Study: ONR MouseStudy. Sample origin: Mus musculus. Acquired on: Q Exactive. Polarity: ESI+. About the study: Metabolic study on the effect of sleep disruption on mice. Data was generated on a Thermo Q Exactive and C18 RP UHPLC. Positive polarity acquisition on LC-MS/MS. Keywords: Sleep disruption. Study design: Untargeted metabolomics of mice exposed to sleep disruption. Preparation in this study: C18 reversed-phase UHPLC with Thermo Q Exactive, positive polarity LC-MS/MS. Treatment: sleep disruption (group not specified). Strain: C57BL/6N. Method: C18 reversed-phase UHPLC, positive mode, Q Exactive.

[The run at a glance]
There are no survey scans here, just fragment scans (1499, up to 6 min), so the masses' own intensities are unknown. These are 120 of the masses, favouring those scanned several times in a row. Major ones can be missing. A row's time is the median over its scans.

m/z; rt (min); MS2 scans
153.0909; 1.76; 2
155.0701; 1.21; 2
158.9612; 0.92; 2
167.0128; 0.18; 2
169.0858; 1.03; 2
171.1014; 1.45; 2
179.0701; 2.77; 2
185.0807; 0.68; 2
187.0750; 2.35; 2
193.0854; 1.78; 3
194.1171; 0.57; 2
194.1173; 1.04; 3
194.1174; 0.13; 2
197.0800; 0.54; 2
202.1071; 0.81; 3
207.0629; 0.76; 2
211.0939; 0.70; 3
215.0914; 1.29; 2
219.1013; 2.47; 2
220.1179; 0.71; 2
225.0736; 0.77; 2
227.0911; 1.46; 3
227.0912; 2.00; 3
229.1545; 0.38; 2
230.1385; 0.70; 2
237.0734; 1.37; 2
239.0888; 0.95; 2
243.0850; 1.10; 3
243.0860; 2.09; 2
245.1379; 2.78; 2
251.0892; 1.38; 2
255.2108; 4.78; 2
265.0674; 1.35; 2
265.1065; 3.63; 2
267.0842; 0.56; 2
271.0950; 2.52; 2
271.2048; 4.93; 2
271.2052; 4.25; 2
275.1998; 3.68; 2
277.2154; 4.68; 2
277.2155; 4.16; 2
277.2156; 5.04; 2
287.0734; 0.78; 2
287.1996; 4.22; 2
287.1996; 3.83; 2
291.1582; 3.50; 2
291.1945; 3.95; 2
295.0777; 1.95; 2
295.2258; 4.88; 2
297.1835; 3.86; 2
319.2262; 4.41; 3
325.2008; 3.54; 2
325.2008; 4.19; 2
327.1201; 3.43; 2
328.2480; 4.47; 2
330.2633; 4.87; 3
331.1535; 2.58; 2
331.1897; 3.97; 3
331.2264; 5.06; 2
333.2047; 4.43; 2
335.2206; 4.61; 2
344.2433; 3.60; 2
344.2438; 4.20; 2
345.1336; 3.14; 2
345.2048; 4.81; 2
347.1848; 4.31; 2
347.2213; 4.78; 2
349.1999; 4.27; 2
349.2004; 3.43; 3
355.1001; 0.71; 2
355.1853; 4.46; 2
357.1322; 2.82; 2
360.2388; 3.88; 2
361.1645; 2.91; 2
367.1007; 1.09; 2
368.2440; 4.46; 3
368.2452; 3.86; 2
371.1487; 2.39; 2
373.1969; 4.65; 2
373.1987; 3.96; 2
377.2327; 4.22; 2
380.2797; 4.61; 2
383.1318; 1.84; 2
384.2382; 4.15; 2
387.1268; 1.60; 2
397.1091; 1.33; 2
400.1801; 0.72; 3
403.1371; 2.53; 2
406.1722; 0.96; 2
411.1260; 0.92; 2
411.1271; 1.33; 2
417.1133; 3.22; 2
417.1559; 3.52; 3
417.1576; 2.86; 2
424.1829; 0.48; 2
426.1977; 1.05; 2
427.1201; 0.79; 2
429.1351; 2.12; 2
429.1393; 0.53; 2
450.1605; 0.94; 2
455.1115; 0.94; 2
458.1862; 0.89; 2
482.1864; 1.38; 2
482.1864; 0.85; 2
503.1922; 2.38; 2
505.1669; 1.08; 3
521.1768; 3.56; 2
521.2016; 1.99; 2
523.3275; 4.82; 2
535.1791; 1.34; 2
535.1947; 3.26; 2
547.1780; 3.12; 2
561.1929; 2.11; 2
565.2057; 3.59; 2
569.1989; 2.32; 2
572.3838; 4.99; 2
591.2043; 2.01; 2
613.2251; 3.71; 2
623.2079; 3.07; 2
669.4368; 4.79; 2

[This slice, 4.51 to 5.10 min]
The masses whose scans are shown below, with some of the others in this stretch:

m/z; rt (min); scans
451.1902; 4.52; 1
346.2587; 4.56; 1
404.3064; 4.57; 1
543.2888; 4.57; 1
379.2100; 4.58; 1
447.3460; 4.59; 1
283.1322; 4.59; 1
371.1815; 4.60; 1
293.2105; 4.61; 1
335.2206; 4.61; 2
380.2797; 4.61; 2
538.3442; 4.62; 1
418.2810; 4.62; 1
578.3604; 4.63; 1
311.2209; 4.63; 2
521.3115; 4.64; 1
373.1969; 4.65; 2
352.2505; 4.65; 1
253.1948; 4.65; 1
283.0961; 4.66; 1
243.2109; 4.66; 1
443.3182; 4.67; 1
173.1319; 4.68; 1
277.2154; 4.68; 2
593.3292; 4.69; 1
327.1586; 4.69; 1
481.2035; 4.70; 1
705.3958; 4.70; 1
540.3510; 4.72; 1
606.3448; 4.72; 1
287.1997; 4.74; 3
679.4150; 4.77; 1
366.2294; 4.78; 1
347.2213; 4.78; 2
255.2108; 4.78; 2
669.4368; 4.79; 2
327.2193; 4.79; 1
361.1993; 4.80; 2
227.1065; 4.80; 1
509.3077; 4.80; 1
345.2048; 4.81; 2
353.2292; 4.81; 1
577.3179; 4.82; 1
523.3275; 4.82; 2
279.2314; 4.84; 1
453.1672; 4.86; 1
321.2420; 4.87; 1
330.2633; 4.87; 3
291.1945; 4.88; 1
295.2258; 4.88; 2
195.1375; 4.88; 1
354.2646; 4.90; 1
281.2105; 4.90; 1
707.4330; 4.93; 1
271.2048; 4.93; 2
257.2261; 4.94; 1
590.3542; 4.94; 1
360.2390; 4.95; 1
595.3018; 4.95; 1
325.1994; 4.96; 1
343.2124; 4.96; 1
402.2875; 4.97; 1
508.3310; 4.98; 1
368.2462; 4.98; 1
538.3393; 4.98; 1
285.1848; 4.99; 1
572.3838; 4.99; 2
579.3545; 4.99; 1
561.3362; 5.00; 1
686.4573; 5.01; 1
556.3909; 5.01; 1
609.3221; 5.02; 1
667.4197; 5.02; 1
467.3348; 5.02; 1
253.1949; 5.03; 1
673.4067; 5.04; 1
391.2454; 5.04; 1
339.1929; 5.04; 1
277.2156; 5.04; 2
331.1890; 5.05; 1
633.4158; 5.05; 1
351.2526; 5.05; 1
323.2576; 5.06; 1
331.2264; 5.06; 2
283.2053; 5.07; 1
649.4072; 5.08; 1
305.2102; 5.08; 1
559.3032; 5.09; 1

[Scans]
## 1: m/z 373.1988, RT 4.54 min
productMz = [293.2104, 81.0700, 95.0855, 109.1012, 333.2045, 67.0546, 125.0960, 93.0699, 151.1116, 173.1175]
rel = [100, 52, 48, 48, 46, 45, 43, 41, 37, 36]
The ion is C20H30NaO5+. This ion alone may not settle the call.
Annotated peaks:
293.2104 = C18H29O3+
173.1175 = C9H17O3+
151.1116 = C10H15O+
125.0960 = C8H13O+
109.1012 = C8H13+
95.0855 = C7H11+
93.0699 = C7H9+
81.0700 = C6H9+
67.0546 = C5H7+

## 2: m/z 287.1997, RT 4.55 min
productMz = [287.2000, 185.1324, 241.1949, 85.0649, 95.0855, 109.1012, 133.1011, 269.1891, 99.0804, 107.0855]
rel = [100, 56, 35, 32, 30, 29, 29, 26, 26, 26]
The ion is C19H27O2+.
Annotated peaks:
287.2000 = C19H27O2+ precursor
269.1891 = C19H25O+
241.1949 = C18H25+
185.1324 = C14H17+
133.1011 = C10H13+
109.1012 = C8H13+
107.0855 = C8H11+
99.0804 = C6H11O+
95.0855 = C7H11+
85.0649 = C5H9O+

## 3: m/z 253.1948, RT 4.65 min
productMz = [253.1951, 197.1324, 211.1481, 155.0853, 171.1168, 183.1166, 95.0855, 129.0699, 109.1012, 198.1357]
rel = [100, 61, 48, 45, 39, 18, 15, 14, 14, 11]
The ion is C19H25+. May be an in-source fragment.
Annotated peaks:
253.1951 = C19H25+ precursor
211.1481 = C16H19+
197.1324 = C15H17+
183.1166 = C14H15+
171.1168 = C13H15+
155.0853 = C12H11+
129.0699 = C10H9+
109.1012 = C8H13+
95.0855 = C7H11+

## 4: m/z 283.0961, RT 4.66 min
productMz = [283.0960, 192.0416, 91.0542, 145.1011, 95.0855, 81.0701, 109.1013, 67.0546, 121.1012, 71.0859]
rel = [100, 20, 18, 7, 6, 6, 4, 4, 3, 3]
The ion is C17H15O4+.
Annotated peaks:
283.0960 = C17H15O4+ precursor
192.0416 = C10H8O4+•
91.0542 = C7H7+
81.0701 = C6H9+
67.0546 = C5H7+

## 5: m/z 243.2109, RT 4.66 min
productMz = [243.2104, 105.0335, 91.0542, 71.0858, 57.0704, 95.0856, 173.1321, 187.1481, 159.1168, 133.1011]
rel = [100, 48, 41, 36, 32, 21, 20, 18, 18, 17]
The ion is C18H27+.
Annotated peaks:
243.2104 = C18H27+ precursor
187.1481 = C14H19+
173.1321 = C13H17+
159.1168 = C12H15+
133.1011 = C10H13+
95.0856 = C7H11+
91.0542 = C7H7+
71.0858 = C5H11+
57.0704 = C4H9+

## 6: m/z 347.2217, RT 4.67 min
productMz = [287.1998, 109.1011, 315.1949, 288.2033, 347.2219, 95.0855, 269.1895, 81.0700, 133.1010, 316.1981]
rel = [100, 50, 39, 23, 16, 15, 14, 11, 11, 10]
Ion C21H31O4+, likely [M+H]+ of C21H30O4; structure open.
Annotated peaks:
347.2219 = C21H31O4+ precursor
315.1949 = C20H27O3+
287.1998 = C19H27O2+
269.1895 = C19H25O+
133.1010 = C10H13+
109.1011 = C8H13+
95.0855 = C7H11+
81.0700 = C6H9+

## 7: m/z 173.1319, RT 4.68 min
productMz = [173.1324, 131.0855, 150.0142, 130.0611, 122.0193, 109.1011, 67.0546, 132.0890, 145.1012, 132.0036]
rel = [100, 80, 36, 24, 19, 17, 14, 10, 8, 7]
The ion is C13H17+.
Possible structures (probability):
4,6,7-trimethyl-1,2,3,4-tetrahydronaphthalen-1-ol, Cc1cc2c(cc1C)C(O)CCC2C as [M+H-H2O]+ (9%)
2,2,4,7-tetramethyl-1,3-dihydroinden-1-ol, Cc1ccc(C)c2c1CC(C)(C)C2O as [M+H-H2O]+ (4%)
1,1,6-Trimethyl-1,2-dihydronaphthalene, Cc1ccc2c(c1)C=CCC2(C)C as [M+H]+ (3%)
something else (84%)
Annotated peaks:
173.1324 = C13H17+ precursor
145.1012 = C11H13+
131.0855 = C10H11+
109.1011 = C8H13+
67.0546 = C5H7+

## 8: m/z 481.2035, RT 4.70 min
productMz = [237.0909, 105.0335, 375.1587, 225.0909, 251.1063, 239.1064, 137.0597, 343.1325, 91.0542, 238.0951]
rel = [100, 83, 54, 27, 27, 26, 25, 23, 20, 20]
Ion C31H29O5+, likely [M+H]+ of C31H28O5; structure open.
Annotated peaks:
375.1587 = C24H23O4+
343.1325 = C23H19O3+
251.1063 = C17H15O2+
239.1064 = C16H15O2+
237.0909 = C16H13O2+
225.0909 = C15H13O2+
105.0335 = C7H5O+
91.0542 = C7H7+

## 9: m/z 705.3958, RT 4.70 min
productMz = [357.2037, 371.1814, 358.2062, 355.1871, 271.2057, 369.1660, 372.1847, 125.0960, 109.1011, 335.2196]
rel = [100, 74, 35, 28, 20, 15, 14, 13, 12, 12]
Best ion formula, uncertain: C40H58NaO9+.
Annotated peaks:
371.1814 = C20H28NaO5+
369.1660 = C20H26NaO5+
357.2037 = C20H30NaO4+
355.1871 = C20H28NaO4+
335.2196 = C18H32NaO4+
271.2057 = C19H27O+
125.0960 = C8H13O+
109.1011 = C8H13+

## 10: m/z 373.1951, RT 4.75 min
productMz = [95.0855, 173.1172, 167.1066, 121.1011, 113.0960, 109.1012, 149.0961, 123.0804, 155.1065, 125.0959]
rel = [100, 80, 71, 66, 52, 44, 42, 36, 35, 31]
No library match. Ranked ion formulas (unconfirmed): C17H29N2O7+, score 0.09. Fragments with one fitting formula: 173.1172 C9H17O3+, 155.1065 C9H15O2+, 149.0961 C10H13O+, 123.0804 C8H11O+, 121.1011 C9H13+, 113.0960 C7H13O+, 109.1012 C8H13+, 95.0855 C7H11+.

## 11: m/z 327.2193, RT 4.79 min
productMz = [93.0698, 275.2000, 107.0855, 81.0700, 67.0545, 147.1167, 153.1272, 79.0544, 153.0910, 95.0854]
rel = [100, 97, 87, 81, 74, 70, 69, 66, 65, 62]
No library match. No formula scored well. Fragments with one fitting formula: 147.1167 C11H15+, 107.0855 C8H11+, 95.0854 C7H11+, 93.0698 C7H9+, 81.0700 C6H9+, 79.0544 C6H7+, 67.0545 C5H7+.

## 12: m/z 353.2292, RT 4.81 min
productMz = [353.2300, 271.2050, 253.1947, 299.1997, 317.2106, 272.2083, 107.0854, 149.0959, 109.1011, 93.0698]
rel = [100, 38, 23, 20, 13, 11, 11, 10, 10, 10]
Ion C20H33O5+, likely [M+H]+ of C20H32O5; structure open.
Annotated peaks:
353.2300 = C20H33O5+ precursor
317.2106 = C20H29O3+
299.1997 = C20H27O2+
271.2050 = C19H27O+
253.1947 = C19H25+
149.0959 = C10H13O+
109.1011 = C8H13+
107.0854 = C8H11+
93.0698 = C7H9+

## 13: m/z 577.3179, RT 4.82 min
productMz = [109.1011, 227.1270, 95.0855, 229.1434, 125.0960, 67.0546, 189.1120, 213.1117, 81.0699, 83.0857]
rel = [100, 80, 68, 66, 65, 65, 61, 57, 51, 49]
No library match. No formula scored well. Fragments with one fitting formula: 125.0960 C8H13O+, 109.1011 C8H13+, 95.0855 C7H11+, 83.0857 C6H11+, 81.0699 C6H9+, 67.0546 C5H7+.

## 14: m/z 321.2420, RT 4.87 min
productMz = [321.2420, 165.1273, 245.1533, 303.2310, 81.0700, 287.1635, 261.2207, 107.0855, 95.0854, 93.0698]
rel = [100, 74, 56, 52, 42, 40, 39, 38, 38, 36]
The ion is C20H33O3+.
Annotated peaks:
321.2420 = C20H33O3+ precursor
303.2310 = C20H31O2+
261.2207 = C18H29O+
165.1273 = C11H17O+
107.0855 = C8H11+
95.0854 = C7H11+
93.0698 = C7H9+
81.0700 = C6H9+

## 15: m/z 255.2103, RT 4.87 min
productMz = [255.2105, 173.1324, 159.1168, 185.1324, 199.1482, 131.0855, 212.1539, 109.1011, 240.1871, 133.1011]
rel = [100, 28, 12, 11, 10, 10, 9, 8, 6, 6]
The ion is C19H27+.
Annotated peaks:
255.2105 = C19H27+ precursor
240.1871 = C18H24+•
199.1482 = C15H19+
185.1324 = C14H17+
173.1324 = C13H17+
159.1168 = C12H15+
133.1011 = C10H13+
131.0855 = C10H11+
109.1011 = C8H13+

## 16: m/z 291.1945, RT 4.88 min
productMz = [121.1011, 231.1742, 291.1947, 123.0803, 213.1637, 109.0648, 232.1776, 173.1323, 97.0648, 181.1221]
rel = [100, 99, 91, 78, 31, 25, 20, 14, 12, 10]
The ion is C18H27O3+.
Annotated peaks:
291.1947 = C18H27O3+ precursor
231.1742 = C16H23O+
213.1637 = C16H21+
181.1221 = C11H17O2+
173.1323 = C13H17+
123.0803 = C8H11O+
121.1011 = C9H13+
109.0648 = C7H9O+
97.0648 = C6H9O+

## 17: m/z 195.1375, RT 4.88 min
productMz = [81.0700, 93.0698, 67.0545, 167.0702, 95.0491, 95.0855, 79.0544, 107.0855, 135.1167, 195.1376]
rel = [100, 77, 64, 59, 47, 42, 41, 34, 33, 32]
The ion is C12H19O2+.
Annotated peaks:
195.1376 = C12H19O2+ precursor
135.1167 = C10H15+
107.0855 = C8H11+
95.0855 = C7H11+
95.0491 = C6H7O+
93.0698 = C7H9+
81.0700 = C6H9+
79.0544 = C6H7+
67.0545 = C5H7+

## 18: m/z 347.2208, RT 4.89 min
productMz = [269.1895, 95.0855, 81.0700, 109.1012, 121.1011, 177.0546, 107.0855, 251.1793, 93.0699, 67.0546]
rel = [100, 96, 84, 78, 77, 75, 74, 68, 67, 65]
Ion C21H31O4+, likely [M+H]+ of C21H30O4; structure open.
Annotated peaks:
269.1895 = C19H25O+
251.1793 = C19H23+
177.0546 = C10H9O3+
121.1011 = C9H13+
109.1012 = C8H13+
107.0855 = C8H11+
95.0855 = C7H11+
93.0699 = C7H9+
81.0700 = C6H9+
67.0546 = C5H7+

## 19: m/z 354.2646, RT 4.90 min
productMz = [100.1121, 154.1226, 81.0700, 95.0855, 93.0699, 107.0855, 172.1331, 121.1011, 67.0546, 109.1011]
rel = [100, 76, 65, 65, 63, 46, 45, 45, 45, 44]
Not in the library, but it fragments like FA 18:2;O offset by +57.0215 = +C2H3NO. That gives C20H35NO4 ([M+H]+). The scaffold is a hypothesis.
Annotated peaks:
154.1226 = C9H16NO+
121.1011 = C9H13+
109.1011 = C8H13+
107.0855 = C8H11+
95.0855 = C7H11+
93.0699 = C7H9+
81.0700 = C6H9+
67.0546 = C5H7+

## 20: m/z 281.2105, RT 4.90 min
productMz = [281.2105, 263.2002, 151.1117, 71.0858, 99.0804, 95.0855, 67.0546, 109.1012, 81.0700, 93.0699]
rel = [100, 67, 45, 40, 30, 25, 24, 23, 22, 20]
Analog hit: FA 18:1;O2 | [M+H-H2O]+ | delta -16.0313 | -CH4. Ion formula C17H29O3+. The scaffold is a hypothesis.
Annotated peaks:
281.2105 = C17H29O3+ precursor
263.2002 = C17H27O2+
151.1117 = C10H15O+
109.1012 = C8H13+
99.0804 = C6H11O+
95.0855 = C7H11+
93.0699 = C7H9+
81.0700 = C6H9+
71.0858 = C5H11+
67.0546 = C5H7+

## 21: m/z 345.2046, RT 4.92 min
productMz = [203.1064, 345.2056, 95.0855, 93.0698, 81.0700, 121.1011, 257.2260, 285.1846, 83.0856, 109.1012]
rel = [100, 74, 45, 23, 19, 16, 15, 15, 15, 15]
The ion is C21H29O4+.
Annotated peaks:
345.2056 = C21H29O4+ precursor
285.1846 = C19H25O2+
257.2260 = C19H29+
203.1064 = C13H15O2+
121.1011 = C9H13+
109.1012 = C8H13+
95.0855 = C7H11+
93.0698 = C7H9+
83.0856 = C6H11+
81.0700 = C6H9+

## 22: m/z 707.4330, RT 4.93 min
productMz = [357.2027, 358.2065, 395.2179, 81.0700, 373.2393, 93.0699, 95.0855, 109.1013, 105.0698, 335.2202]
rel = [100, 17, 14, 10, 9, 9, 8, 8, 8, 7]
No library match. Ranked ion formulas (unconfirmed): C34H63N2O13+, score 0.09. Fragments with one fitting formula: 109.1013 C8H13+, 105.0698 C8H9+, 95.0855 C7H11+, 93.0699 C7H9+, 81.0700 C6H9+.

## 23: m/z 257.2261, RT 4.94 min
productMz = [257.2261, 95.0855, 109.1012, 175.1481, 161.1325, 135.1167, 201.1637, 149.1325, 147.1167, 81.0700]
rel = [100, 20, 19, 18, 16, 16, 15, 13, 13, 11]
The ion is C19H29+.
Annotated peaks:
257.2261 = C19H29+ precursor
201.1637 = C15H21+
175.1481 = C13H19+
161.1325 = C12H17+
149.1325 = C11H17+
147.1167 = C11H15+
135.1167 = C10H15+
109.1012 = C8H13+
95.0855 = C7H11+
81.0700 = C6H9+

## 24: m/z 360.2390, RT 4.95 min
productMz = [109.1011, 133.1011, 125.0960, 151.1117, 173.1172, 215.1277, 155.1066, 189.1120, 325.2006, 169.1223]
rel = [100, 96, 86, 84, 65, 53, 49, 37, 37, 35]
The ion is C18H34NO6+.
Annotated peaks:
325.2006 = C18H29O5+
215.1277 = C11H19O4+
189.1120 = C9H17O4+
173.1172 = C9H17O3+
169.1223 = C10H17O2+
155.1066 = C9H15O2+
151.1117 = C10H15O+
133.1011 = C10H13+
125.0960 = C8H13O+
109.1011 = C8H13+

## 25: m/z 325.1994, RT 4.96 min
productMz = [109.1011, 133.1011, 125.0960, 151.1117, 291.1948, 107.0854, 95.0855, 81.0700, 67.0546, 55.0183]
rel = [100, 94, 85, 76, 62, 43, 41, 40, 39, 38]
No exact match. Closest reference: FA 18:3;O2 ([M+H-H2O]+ 293.2111), shifted by +31.9898 (+O2). That gives C18H29O5+. Treat the relationship as a lead only.
Annotated peaks:
151.1117 = C10H15O+
133.1011 = C10H13+
125.0960 = C8H13O+
109.1011 = C8H13+
107.0854 = C8H11+
95.0855 = C7H11+
81.0700 = C6H9+
67.0546 = C5H7+
55.0183 = C3H3O+

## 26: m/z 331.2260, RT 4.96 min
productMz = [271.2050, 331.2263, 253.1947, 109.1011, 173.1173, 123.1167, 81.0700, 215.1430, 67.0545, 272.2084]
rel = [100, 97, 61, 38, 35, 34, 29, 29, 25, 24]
Level 3: related to the [M+H-H2O]+ ion of 7-hydroxy-1,4a-dimethyl-9-oxo-7-propan-2-yl-2,3,4,4b,5,6,10,10a-octahydrophenanthrene-1-carboxylic acid, CC(C)C1(O)C=C2C(=O)CC3C(C)(C(=O)O)CCCC3(C)C2CC1, with +CH2 (+14.0157 Da). Ion formula C21H31O3+. The link is tentative.
Annotated peaks:
331.2263 = C21H31O3+ precursor
271.2050 = C19H27O+
253.1947 = C19H25+
215.1430 = C15H19O+
123.1167 = C9H15+
109.1011 = C8H13+
81.0700 = C6H9+

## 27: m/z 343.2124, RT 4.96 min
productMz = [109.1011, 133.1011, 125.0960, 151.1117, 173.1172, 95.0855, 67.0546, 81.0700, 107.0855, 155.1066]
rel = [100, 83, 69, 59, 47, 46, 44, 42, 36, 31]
Best ion formula, uncertain: C18H31O6+. This ion alone may not settle the call.
Annotated peaks:
173.1172 = C9H17O3+
155.1066 = C9H15O2+
151.1117 = C10H15O+
133.1011 = C10H13+
125.0960 = C8H13O+
109.1011 = C8H13+
107.0855 = C8H11+
95.0855 = C7H11+
81.0700 = C6H9+
67.0546 = C5H7+

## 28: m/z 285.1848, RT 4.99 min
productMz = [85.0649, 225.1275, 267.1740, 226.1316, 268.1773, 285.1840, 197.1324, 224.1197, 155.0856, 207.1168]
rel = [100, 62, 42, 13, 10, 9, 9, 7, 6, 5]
The ion is C19H25O2+.
Annotated peaks:
285.1840 = C19H25O2+ precursor
267.1740 = C19H23O+
225.1275 = C16H17O+
207.1168 = C16H15+
197.1324 = C15H17+
155.0856 = C12H11+
85.0649 = C5H9O+

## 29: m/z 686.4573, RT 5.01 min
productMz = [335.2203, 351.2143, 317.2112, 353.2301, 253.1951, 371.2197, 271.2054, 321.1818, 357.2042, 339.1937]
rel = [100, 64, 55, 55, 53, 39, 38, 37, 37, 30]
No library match. No formula scored well.

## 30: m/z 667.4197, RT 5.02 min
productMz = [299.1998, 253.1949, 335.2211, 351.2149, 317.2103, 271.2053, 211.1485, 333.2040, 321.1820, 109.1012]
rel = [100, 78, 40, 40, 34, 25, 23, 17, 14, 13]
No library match. Ranked ion formulas (unconfirmed): C40H59O8+, score 0.65. If right, neutral C40H58O8, [M+H]+. If C40H59O8+: peaks explained: 351.2149 C20H31O5+, 335.2211 C20H31O4+, 317.2103 C20H29O3+, 299.1998 C20H27O2+, 271.2053 C19H27O+, 253.1949 C19H25+, 211.1485 C16H19+, 109.1012 C8H13+.

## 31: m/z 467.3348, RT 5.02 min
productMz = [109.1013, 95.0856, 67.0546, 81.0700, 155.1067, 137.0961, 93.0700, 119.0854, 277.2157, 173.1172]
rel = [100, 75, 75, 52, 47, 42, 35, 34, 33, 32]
Best ion formula, uncertain: C27H47O6+.
Annotated peaks:
277.2157 = C18H29O2+
173.1172 = C9H17O3+
155.1067 = C9H15O2+
137.0961 = C9H13O+
119.0854 = C9H11+
109.1013 = C8H13+
95.0856 = C7H11+
93.0700 = C7H9+
81.0700 = C6H9+
67.0546 = C5H7+

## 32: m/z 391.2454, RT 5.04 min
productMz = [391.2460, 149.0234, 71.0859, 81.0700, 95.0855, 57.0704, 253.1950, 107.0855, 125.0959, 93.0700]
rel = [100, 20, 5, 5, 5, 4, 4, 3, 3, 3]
Ion C21H36NaO5+, likely [M+Na]+ of C21H36O5; structure open.
Annotated peaks:
391.2460 = C21H36NaO5+ precursor
253.1950 = C19H25+
149.0234 = C8H5O3+
125.0959 = C8H13O+
107.0855 = C8H11+
95.0855 = C7H11+
93.0700 = C7H9+
81.0700 = C6H9+
71.0859 = C5H11+
57.0704 = C4H9+

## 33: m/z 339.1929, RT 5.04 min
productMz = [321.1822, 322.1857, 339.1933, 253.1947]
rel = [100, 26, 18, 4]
Ion C20H28NaO3+, likely [M+Na]+ of C20H28O3; structure open.
Possible structures for C20H28O3 [M+Na]+ (probability):
CC(C)(O)c1ccc2c(c1)CCC1C(C)(C(=O)O)CCCC21C (47%)
CC(C)c1ccc2c(c1)C(O)CC1C(C)(C(=O)O)CCCC21C (10%)
something else (43%)
Annotated peaks:
339.1933 = C20H28NaO3+ precursor
321.1822 = C20H26NaO2+
253.1947 = C19H25+

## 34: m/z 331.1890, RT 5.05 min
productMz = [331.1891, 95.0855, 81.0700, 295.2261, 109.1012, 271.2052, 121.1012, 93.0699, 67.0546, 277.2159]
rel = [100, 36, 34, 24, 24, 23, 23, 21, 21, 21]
The ion is C20H27O4+.
Annotated peaks:
331.1891 = C20H27O4+ precursor
121.1012 = C9H13+
109.1012 = C8H13+
95.0855 = C7H11+
93.0699 = C7H9+
81.0700 = C6H9+
67.0546 = C5H7+

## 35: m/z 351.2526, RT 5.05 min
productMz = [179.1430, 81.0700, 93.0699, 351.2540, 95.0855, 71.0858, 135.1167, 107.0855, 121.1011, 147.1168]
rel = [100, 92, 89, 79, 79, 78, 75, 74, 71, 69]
The ion is C21H35O4+.
Annotated peaks:
351.2540 = C21H35O4+ precursor
179.1430 = C12H19O+
147.1168 = C11H15+
135.1167 = C10H15+
121.1011 = C9H13+
107.0855 = C8H11+
95.0855 = C7H11+
93.0699 = C7H9+
81.0700 = C6H9+
71.0858 = C5H11+

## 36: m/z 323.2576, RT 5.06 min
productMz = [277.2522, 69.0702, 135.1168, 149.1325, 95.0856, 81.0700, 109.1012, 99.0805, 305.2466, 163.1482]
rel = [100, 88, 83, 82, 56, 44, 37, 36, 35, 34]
Ion C20H35O3+, likely [M+H]+ of C20H34O3; structure open.
Possible structures for C20H34O3 [M+H]+ (probability):
Imbricatolic Acid, C=C1CCC2C(C)(C(=O)O)CCCC2(C)C1CCC(C)CCO (13%)
something else (87%)
Annotated peaks:
305.2466 = C20H33O2+
277.2522 = C19H33O+
163.1482 = C12H19+
149.1325 = C11H17+
135.1168 = C10H15+
109.1012 = C8H13+
99.0805 = C6H11O+
95.0856 = C7H11+
81.0700 = C6H9+
69.0702 = C5H9+

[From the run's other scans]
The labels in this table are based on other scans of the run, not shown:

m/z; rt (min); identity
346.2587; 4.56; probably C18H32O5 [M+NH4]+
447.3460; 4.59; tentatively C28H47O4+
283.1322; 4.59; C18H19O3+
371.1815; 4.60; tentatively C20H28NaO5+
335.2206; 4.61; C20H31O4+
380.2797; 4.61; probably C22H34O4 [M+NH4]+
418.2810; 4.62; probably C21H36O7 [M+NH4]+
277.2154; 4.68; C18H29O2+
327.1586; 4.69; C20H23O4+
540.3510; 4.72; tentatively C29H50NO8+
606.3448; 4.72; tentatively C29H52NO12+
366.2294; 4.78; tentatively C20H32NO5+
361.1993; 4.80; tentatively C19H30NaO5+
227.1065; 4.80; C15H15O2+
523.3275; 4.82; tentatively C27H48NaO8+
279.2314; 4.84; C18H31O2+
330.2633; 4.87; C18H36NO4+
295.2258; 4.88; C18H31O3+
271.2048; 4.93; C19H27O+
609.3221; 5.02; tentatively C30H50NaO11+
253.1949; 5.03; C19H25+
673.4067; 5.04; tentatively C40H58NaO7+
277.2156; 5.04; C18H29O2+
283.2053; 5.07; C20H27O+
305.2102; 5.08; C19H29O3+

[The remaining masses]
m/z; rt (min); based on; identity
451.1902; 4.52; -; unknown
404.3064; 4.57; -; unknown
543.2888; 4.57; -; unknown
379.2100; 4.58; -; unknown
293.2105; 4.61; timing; probably [M+H-2H2O]+ of the molecule that gives 346.2587 (C18H32O5)
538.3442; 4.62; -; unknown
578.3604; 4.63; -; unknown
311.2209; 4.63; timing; probably [M+H-H2O]+ of the molecule that gives 346.2587 (C18H32O5)
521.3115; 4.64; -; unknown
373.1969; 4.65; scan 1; probably C20H30NaO5+
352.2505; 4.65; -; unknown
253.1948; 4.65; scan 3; C19H25+
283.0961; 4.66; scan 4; C17H15O4+
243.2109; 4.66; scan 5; C18H27+
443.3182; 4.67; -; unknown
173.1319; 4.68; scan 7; C13H17+
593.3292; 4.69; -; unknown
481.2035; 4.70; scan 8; probably C31H28O5 [M+H]+
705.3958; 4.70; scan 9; tentatively C40H58NaO9+
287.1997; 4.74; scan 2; C19H27O2+
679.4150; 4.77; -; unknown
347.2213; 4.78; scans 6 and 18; probably C21H30O4 [M+H]+
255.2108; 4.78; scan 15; C19H27+
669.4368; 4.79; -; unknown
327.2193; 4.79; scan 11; unknown
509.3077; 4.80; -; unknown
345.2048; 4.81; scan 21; C21H29O4+
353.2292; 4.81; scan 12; probably C20H32O5 [M+H]+
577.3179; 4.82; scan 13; unknown
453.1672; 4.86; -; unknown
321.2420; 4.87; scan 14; C20H33O3+
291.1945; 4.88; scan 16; C18H27O3+
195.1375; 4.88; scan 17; C12H19O2+
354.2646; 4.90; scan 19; probably C20H35NO4 [M+H]+
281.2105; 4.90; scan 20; C17H29O3+
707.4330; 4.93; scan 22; unknown
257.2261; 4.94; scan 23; C19H29+
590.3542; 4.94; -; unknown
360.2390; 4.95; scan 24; C18H34NO6+
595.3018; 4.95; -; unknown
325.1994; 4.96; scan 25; C18H29O5+
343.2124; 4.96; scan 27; tentatively C18H31O6+
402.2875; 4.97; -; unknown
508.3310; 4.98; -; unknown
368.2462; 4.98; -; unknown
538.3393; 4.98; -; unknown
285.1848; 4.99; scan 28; C19H25O2+
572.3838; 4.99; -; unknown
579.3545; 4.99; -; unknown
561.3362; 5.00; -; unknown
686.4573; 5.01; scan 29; unknown
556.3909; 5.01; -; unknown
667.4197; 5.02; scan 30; unknown
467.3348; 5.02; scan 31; tentatively C27H47O6+
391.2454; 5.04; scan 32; probably C21H36O5 [M+Na]+
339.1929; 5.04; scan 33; probably C20H28O3 [M+Na]+
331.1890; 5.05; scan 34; C20H27O4+
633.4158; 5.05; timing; probably [2M+H]+ of the molecule that gives 339.1929 (C20H28O3)
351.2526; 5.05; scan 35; C21H35O4+
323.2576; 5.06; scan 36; probably C20H34O3 [M+H]+
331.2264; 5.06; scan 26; C21H31O3+
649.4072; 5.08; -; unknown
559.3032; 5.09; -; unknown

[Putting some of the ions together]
- At 4.56 min, 3 masses probably come from one molecule, C18H32O5: 346.2587 [M+NH4]+, 311.2209 [M+H-H2O]+ and 293.2105 [M+H-2H2O]+.
- At 5.04 min, 2 masses probably come from one molecule, C20H28O3: 339.1929 [M+Na]+ and 633.4158 [2M+H]+.